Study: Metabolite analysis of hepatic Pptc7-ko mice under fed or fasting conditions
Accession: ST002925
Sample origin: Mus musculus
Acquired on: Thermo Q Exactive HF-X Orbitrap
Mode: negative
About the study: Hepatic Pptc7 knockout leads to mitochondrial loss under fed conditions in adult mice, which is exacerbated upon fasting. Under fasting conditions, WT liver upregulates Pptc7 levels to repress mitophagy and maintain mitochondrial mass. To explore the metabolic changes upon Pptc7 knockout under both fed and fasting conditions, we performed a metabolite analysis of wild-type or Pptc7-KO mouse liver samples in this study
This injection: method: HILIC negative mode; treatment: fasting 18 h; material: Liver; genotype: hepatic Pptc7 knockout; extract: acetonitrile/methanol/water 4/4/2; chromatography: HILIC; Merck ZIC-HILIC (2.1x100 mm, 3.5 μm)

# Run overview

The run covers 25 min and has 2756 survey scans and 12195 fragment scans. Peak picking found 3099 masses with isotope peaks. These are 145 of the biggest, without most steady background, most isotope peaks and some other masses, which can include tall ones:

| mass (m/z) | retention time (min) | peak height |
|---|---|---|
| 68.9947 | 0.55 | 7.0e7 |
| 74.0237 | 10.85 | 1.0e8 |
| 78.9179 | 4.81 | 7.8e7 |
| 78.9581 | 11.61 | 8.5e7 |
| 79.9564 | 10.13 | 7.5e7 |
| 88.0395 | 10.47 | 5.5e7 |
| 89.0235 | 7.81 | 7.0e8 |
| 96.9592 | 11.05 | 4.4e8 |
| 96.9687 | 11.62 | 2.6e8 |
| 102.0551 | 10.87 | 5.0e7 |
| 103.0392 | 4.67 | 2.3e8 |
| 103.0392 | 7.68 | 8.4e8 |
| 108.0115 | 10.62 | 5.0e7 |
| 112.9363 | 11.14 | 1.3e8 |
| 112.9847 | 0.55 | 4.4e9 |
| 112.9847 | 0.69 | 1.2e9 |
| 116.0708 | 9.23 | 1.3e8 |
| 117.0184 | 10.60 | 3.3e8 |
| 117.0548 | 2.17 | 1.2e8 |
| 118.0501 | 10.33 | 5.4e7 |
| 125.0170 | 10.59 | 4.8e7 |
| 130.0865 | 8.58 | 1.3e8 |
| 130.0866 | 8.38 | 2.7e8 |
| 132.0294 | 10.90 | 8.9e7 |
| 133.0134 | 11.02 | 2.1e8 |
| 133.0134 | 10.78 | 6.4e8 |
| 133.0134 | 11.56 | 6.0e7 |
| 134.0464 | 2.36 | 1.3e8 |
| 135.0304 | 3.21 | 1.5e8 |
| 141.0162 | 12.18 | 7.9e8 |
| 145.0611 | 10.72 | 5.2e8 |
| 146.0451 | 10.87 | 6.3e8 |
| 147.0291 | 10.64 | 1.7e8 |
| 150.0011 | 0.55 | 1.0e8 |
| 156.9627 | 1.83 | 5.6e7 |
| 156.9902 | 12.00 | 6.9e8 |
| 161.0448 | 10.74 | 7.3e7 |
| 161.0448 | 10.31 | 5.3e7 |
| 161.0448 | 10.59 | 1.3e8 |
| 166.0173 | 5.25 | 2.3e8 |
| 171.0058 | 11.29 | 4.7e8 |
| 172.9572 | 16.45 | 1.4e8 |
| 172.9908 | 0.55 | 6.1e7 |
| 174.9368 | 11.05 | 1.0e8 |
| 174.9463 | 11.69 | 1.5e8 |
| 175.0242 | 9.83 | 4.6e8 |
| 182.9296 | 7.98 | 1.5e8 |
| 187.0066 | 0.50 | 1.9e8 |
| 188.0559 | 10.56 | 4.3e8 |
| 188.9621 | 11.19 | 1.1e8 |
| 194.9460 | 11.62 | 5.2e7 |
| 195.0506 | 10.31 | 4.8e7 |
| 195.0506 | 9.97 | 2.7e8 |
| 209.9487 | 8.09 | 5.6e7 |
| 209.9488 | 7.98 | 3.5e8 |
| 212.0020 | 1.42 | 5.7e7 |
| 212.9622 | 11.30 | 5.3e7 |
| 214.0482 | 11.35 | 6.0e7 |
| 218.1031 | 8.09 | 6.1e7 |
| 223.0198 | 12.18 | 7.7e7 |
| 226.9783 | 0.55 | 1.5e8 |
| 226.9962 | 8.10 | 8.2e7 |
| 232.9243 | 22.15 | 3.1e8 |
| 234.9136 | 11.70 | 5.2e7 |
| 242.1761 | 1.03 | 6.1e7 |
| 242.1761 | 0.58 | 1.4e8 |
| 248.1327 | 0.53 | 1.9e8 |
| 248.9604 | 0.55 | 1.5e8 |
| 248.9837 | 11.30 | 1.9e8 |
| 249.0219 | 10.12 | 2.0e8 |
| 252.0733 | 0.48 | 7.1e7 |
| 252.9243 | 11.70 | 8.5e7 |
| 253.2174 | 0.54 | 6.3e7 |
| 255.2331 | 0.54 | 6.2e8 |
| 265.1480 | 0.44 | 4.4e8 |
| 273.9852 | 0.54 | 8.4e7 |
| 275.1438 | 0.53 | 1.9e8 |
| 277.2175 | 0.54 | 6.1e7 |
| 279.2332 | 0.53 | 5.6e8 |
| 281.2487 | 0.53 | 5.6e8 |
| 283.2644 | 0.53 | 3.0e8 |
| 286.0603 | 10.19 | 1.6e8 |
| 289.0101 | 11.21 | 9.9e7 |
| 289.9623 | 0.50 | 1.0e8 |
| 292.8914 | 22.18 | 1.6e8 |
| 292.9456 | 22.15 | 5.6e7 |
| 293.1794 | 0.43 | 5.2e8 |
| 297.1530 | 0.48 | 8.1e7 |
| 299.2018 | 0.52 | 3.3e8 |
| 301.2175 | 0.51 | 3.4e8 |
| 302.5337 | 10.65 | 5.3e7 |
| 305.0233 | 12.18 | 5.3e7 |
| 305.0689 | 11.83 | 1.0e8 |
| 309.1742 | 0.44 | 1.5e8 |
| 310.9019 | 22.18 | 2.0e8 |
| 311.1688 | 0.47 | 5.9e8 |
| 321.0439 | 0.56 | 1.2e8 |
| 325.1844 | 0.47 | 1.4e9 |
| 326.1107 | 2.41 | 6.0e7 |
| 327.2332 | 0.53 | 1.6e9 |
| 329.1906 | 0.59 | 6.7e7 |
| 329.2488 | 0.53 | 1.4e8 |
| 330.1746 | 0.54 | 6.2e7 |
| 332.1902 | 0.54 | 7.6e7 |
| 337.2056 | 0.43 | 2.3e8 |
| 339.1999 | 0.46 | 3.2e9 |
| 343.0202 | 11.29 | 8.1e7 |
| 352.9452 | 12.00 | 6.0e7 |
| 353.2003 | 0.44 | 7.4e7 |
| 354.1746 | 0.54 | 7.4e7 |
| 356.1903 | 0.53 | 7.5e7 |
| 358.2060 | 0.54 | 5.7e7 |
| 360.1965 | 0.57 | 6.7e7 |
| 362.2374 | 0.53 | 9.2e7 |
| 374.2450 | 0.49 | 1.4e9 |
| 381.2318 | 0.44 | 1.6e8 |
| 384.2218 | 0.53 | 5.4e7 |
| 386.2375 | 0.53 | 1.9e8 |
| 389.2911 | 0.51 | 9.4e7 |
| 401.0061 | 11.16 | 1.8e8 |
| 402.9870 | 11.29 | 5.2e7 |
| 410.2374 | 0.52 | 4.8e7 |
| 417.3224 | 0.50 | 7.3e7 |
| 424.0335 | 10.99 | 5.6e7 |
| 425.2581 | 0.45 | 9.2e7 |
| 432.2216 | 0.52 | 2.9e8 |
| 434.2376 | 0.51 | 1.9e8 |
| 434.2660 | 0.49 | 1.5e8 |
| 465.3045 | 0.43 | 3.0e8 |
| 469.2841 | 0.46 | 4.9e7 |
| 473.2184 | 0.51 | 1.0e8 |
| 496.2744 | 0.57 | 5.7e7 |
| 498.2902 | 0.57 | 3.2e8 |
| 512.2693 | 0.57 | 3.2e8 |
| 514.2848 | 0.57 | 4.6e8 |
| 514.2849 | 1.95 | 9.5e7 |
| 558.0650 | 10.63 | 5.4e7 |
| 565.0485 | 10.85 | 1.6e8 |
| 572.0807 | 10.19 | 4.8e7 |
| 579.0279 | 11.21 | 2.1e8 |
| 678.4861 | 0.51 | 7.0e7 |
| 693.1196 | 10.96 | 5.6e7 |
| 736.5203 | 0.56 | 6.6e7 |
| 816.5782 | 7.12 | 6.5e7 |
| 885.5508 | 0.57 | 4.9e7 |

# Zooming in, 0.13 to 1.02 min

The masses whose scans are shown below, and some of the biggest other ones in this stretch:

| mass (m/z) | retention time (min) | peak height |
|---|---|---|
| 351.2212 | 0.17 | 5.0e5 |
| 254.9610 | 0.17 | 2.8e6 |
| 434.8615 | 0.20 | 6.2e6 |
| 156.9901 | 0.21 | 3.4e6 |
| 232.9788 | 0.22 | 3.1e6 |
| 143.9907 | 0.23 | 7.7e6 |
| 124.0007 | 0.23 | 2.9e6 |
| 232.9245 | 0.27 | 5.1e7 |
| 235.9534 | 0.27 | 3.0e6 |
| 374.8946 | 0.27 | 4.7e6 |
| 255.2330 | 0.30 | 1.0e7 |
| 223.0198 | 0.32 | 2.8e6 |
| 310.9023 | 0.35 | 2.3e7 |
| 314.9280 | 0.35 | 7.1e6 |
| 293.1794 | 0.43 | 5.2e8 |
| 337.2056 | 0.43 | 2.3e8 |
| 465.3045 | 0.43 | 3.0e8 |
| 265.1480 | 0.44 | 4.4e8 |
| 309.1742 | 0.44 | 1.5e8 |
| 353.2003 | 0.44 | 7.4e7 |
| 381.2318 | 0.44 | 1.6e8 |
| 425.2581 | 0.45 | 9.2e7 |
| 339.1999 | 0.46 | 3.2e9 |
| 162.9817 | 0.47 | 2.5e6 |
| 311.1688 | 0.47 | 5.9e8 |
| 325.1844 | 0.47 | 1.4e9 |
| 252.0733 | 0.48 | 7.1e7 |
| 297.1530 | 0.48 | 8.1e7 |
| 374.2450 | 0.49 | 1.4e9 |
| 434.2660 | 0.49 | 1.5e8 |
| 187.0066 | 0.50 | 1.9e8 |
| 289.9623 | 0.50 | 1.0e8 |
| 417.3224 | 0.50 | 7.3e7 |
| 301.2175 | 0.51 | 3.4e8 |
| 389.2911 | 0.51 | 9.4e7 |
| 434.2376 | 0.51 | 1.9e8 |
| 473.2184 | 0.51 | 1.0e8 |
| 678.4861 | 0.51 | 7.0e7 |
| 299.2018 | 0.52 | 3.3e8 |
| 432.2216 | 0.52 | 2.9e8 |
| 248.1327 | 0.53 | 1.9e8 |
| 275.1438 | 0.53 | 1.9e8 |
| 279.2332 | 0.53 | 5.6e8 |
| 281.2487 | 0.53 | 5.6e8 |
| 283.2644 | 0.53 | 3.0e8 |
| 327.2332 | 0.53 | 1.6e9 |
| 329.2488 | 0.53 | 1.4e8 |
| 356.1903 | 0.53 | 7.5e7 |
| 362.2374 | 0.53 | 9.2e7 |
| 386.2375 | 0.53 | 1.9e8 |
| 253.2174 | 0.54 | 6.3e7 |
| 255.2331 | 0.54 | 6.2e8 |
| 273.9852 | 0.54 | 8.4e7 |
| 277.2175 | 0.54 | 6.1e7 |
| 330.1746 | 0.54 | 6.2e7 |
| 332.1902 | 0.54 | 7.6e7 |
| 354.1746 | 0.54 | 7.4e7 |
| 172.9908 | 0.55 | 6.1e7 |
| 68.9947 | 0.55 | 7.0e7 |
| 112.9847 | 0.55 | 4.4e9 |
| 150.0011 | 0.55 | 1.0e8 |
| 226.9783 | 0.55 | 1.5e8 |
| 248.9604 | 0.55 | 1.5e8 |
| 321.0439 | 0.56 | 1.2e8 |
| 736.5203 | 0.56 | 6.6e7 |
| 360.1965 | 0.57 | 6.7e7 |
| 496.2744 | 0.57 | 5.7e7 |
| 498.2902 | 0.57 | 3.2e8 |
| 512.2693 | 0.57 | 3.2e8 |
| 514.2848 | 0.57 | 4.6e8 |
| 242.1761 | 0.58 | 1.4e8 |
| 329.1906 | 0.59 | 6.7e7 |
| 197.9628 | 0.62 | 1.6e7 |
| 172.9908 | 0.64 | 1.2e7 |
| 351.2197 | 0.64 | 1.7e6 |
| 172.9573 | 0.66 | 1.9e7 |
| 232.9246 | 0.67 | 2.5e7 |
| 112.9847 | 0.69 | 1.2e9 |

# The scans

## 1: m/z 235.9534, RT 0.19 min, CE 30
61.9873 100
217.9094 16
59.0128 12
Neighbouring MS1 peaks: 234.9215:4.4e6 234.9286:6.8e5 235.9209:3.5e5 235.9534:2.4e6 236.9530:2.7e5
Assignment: Formula candidates: C7H4Cl2NO4- 0.09. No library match.

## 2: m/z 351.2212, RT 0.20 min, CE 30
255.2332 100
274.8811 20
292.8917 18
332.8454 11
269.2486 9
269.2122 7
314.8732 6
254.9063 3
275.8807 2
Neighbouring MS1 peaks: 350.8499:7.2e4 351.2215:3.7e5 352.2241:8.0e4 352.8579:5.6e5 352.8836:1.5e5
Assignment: Formula candidates: C17H35O5S- 0.24. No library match.

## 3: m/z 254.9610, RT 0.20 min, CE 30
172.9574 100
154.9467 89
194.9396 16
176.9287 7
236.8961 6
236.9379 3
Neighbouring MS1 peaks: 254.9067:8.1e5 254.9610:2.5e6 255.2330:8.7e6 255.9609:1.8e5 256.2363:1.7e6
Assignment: Reads as inorganic or metal-containing ion. The spectrum may be mixed.

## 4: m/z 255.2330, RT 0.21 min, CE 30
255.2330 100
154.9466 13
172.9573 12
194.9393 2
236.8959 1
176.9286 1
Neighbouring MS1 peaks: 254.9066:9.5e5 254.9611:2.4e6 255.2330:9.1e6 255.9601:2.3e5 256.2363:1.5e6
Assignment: Likely formula C16H32O2 ([M-H]-, ion C16H31O2-).

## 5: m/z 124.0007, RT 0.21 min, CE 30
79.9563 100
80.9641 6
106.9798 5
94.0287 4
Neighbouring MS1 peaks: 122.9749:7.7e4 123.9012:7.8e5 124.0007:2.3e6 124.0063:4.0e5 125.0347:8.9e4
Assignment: Reads as inorganic or metal-containing ion.

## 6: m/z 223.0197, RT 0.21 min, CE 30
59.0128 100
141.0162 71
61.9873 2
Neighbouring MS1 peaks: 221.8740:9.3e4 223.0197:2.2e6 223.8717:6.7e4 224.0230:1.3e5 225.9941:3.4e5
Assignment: Probably not a sample metabolite as such: salt cluster ion, C6H9O6Na2-.

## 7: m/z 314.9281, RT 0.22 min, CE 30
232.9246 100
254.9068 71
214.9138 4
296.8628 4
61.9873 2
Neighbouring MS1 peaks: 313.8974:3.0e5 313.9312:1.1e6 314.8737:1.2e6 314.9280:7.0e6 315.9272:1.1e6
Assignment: Reads as inorganic or metal-containing ion.

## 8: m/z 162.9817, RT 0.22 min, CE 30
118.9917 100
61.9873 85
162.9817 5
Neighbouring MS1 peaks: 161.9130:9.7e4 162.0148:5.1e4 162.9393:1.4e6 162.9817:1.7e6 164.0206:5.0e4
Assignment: Best ion formula, uncertain: C3F5O2-. A better scan would help confirm this.
Peak formulas, by exact mass:
m/z 162.9817 C3F5O2- (precursor)
m/z 118.9917 C2F5- (loss of CO2)

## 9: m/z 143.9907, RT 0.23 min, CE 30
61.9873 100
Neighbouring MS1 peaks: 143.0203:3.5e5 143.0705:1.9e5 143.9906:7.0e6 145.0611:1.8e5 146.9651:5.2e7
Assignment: Probably not a sample metabolite as such: salt cluster ion, C2H3NO5Na-. A better scan would help confirm this.

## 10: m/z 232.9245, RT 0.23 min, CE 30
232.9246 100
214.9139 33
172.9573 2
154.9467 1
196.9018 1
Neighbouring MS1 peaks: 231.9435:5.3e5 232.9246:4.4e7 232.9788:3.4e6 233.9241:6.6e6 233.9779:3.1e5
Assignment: Reads as inorganic or metal-containing ion.

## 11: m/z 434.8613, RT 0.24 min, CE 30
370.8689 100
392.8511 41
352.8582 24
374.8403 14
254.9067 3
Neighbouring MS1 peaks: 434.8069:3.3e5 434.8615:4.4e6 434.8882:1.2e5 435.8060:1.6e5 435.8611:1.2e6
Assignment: Reads as inorganic or metal-containing ion.

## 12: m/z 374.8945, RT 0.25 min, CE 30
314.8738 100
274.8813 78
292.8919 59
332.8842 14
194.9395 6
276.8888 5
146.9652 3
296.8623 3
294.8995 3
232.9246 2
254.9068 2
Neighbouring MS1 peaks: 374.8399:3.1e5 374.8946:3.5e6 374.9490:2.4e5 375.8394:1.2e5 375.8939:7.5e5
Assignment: Reads as inorganic or metal-containing ion.

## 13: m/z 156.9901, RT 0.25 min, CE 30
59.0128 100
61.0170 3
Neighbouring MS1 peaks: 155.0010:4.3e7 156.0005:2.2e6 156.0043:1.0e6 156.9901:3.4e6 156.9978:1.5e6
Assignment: Neutral losses: H3PO4 to 59.0128. Formula: undetermined. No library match.

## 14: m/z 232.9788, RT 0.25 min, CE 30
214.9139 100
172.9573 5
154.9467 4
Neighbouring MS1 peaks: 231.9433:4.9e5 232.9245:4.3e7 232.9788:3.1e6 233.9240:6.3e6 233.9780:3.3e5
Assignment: Reads as inorganic or metal-containing ion. The spectrum may be mixed.

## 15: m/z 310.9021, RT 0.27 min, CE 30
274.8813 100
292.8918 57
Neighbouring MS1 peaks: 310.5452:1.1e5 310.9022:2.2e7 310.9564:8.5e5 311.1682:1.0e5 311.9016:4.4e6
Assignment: Best ion formula, uncertain: C5H5Cl2O9S-. Another ion of the same compound would help confirm this.
Peak formulas, by exact mass:
m/z 292.8918 C5H3Cl2O8S- (loss of H2O)
m/z 274.8813 C5HCl2O7S- (loss of 2 H2O)

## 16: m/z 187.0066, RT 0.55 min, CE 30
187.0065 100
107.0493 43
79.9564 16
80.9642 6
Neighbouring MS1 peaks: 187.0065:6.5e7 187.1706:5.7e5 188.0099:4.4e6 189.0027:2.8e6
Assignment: Likely p-Cresol sulfate, Cc1ccc(OS(=O)(=O)O)cc1 (C7H8O4S, [M-H]-).
Peak formulas, by exact mass:
m/z 187.0065 C7H7O4S- (precursor)
m/z 107.0493 C7H7O- (*Oc1ccc(C)cc1)
m/z 80.9642 HO3S-
Ranked candidates for C7H8O4S [M-H]-:
p-Cresol sulfate, Cc1ccc(OS(=O)(=O)O)cc1, p=0.74
o-cresol sulfate, Cc1ccccc1OS(=O)(=O)O, p=0.05
not listed, p=0.21

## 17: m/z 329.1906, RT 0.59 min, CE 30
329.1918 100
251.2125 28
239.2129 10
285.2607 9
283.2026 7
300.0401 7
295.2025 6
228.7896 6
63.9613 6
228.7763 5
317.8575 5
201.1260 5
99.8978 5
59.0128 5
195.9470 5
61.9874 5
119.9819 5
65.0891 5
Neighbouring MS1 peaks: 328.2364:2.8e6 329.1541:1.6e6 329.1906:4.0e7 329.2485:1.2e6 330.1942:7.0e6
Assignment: Neutral losses: H2S to 295.2025. Formula: undetermined. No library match.

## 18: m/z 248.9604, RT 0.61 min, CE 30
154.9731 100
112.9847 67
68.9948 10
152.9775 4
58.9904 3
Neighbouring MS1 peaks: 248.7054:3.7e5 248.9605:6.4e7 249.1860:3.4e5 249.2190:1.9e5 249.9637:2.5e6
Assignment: Reads as inorganic or metal-containing ion.

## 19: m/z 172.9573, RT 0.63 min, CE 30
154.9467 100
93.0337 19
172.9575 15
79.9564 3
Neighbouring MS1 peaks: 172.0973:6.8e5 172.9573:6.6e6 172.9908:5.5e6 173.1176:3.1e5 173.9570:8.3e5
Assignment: Reads as inorganic or metal-containing ion.

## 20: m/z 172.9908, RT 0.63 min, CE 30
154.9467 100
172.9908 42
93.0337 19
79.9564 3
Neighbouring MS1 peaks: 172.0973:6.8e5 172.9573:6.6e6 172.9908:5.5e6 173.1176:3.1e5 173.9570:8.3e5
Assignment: Ion formula C6H5O4S-; adduct and structure open. Some main peaks are unassigned, so the spectrum may be mixed. The spectrum may be mixed.

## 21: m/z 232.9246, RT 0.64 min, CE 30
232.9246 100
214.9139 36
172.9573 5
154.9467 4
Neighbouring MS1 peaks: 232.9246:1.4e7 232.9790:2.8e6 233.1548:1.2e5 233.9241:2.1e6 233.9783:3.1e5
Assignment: Reads as inorganic or metal-containing ion.

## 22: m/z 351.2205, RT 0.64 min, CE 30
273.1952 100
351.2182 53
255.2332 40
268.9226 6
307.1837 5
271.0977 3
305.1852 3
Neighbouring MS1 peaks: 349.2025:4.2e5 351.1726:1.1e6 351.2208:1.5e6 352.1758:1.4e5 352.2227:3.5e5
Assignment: Best ion formula, uncertain: C17H35O5S-. Another ion of the same compound would help confirm this.

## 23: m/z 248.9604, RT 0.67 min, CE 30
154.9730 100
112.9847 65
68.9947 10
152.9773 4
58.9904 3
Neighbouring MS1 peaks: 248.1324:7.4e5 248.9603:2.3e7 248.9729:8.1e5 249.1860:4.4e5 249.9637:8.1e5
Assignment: Reads as inorganic or metal-containing ion.

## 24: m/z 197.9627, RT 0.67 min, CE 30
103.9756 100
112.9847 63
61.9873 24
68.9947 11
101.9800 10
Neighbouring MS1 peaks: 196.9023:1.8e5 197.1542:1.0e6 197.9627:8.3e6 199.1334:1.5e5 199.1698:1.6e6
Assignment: Reads as inorganic or metal-containing ion.

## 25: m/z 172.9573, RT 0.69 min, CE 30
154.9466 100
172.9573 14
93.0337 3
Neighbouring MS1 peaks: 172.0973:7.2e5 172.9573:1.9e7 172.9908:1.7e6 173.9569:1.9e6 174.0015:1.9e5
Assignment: Reads as inorganic or metal-containing ion.

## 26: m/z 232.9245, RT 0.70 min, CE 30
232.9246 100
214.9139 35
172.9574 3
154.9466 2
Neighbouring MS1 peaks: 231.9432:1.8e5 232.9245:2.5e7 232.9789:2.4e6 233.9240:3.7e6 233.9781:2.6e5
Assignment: Reads as inorganic or metal-containing ion.

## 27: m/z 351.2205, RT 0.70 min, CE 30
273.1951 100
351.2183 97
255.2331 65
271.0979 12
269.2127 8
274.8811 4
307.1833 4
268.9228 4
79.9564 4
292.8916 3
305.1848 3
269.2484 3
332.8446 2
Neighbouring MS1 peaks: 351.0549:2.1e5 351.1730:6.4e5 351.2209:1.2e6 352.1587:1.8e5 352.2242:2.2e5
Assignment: Formula candidates: C19H32N2O2P- 0.20. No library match.

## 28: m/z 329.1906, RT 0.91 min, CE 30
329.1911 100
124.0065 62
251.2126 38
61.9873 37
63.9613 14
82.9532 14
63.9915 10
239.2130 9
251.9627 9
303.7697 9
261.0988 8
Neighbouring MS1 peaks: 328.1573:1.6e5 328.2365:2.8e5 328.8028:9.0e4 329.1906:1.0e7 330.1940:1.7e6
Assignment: Formula candidates: C16H29N2O3S- 0.69. Under C16H29N2O3S-: assigned ions: 251.2126 C15H27N2O-, 239.2130 C14H27N2O-, 124.0065 C2H6NO3S-. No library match.

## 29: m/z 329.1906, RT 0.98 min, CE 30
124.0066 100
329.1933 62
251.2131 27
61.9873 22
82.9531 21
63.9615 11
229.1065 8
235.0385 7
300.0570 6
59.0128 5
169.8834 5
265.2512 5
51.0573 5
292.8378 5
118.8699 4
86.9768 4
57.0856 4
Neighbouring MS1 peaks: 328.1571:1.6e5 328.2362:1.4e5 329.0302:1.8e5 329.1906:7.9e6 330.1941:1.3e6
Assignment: Formula candidates: C16H29N2O3S- 0.54. Under C16H29N2O3S-: fragments: 251.2131 C15H27N2O-, 124.0066 C2H6NO3S-, 59.0128 C2H3O2-. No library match.

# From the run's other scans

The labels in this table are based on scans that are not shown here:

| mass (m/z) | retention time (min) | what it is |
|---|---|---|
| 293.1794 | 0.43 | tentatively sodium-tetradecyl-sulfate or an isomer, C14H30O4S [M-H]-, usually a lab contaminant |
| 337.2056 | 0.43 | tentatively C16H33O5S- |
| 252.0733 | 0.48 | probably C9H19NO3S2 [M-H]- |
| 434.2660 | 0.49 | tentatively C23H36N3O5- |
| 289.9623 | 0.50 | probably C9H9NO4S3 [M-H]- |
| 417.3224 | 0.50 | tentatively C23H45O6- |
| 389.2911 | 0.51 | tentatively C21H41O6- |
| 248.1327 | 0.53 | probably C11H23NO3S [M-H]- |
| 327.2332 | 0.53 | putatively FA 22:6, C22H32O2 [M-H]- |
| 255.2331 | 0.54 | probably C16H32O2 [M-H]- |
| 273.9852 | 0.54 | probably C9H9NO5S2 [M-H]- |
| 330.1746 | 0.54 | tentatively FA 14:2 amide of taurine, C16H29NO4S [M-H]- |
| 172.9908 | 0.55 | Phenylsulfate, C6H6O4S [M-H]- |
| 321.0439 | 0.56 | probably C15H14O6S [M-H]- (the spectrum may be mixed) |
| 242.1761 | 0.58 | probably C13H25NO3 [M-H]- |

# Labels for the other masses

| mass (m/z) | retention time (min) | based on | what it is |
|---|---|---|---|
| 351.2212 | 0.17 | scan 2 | not assigned |
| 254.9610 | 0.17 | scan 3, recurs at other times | probably an inorganic or metal-containing ion (perhaps background, or a peak's tail) |
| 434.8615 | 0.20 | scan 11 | probably an inorganic or metal-containing ion |
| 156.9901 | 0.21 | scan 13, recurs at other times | not assigned (perhaps background, or a peak's tail) |
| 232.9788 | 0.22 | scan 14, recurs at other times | probably an inorganic or metal-containing ion (perhaps background, or a peak's tail) |
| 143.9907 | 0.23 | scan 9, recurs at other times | probably a salt cluster ion (perhaps background, or a peak's tail) |
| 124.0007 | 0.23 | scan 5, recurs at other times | probably an inorganic or metal-containing ion (perhaps background, or a peak's tail) |
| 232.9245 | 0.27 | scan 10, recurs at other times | probably an inorganic or metal-containing ion (perhaps background, or a peak's tail) |
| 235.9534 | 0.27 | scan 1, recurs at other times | not assigned (perhaps background, or a peak's tail) |
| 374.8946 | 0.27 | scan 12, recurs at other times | probably an inorganic or metal-containing ion (perhaps background, or a peak's tail) |
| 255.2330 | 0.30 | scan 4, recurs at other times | probably C16H32O2 [M-H]- (perhaps background, or a peak's tail) |
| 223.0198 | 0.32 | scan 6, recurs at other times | probably a salt cluster ion (perhaps background, or a peak's tail) |
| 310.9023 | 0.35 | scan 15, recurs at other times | tentatively C5H5Cl2O9S- (perhaps background, or a peak's tail) |
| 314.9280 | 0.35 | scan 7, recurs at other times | probably an inorganic or metal-containing ion (perhaps background, or a peak's tail) |
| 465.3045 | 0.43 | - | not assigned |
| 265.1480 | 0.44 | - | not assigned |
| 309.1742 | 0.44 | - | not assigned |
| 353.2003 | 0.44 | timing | probably [M+CH3COO]- of the molecule that gives 293.1794 (tentatively sodium-tetradecyl-sulfate or an isomer), usually a lab contaminant |
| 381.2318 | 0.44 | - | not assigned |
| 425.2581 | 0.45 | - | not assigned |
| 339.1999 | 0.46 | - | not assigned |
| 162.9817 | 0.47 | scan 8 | tentatively C3F5O2- |
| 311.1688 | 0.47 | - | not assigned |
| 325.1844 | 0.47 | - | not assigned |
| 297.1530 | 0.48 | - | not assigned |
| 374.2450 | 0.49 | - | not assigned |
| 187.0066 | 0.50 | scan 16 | likely p-Cresol sulfate, C7H8O4S [M-H]- |
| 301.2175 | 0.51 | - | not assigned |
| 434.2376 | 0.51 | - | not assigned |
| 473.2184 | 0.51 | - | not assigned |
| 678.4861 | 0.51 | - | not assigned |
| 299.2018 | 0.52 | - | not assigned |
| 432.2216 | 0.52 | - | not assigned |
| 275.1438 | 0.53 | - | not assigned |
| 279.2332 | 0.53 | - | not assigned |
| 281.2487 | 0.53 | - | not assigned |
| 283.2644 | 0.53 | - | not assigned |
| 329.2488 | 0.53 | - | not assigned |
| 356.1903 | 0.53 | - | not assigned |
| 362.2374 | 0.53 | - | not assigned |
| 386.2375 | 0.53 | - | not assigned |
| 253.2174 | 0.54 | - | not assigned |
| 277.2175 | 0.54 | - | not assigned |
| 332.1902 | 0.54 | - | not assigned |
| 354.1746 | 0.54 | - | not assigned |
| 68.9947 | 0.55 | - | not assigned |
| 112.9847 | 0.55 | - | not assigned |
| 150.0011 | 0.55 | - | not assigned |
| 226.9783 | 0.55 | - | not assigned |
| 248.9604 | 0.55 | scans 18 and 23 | probably an inorganic or metal-containing ion |
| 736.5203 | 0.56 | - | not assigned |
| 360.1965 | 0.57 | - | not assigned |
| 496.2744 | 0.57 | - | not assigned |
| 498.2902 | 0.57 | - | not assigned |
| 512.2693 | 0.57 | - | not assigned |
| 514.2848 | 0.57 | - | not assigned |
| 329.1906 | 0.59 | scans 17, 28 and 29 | not assigned |
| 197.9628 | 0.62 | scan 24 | probably an inorganic or metal-containing ion |
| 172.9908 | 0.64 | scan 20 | probably C6H5O4S- (the spectrum may be mixed) |
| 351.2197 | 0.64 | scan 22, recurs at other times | tentatively C17H35O5S- (perhaps background, or a peak's tail) |
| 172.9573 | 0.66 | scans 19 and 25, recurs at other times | probably an inorganic or metal-containing ion (perhaps background, or a peak's tail) |
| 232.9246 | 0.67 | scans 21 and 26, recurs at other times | probably an inorganic or metal-containing ion (perhaps background, or a peak's tail) |
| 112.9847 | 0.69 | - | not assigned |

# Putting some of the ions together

- At 0.43 min, 2 masses probably come from one molecule, tentatively sodium-tetradecyl-sulfate or an isomer (C14H30O4S), usually a lab contaminant: 293.1794 [M-H]- and 353.2003 [M+CH3COO]-.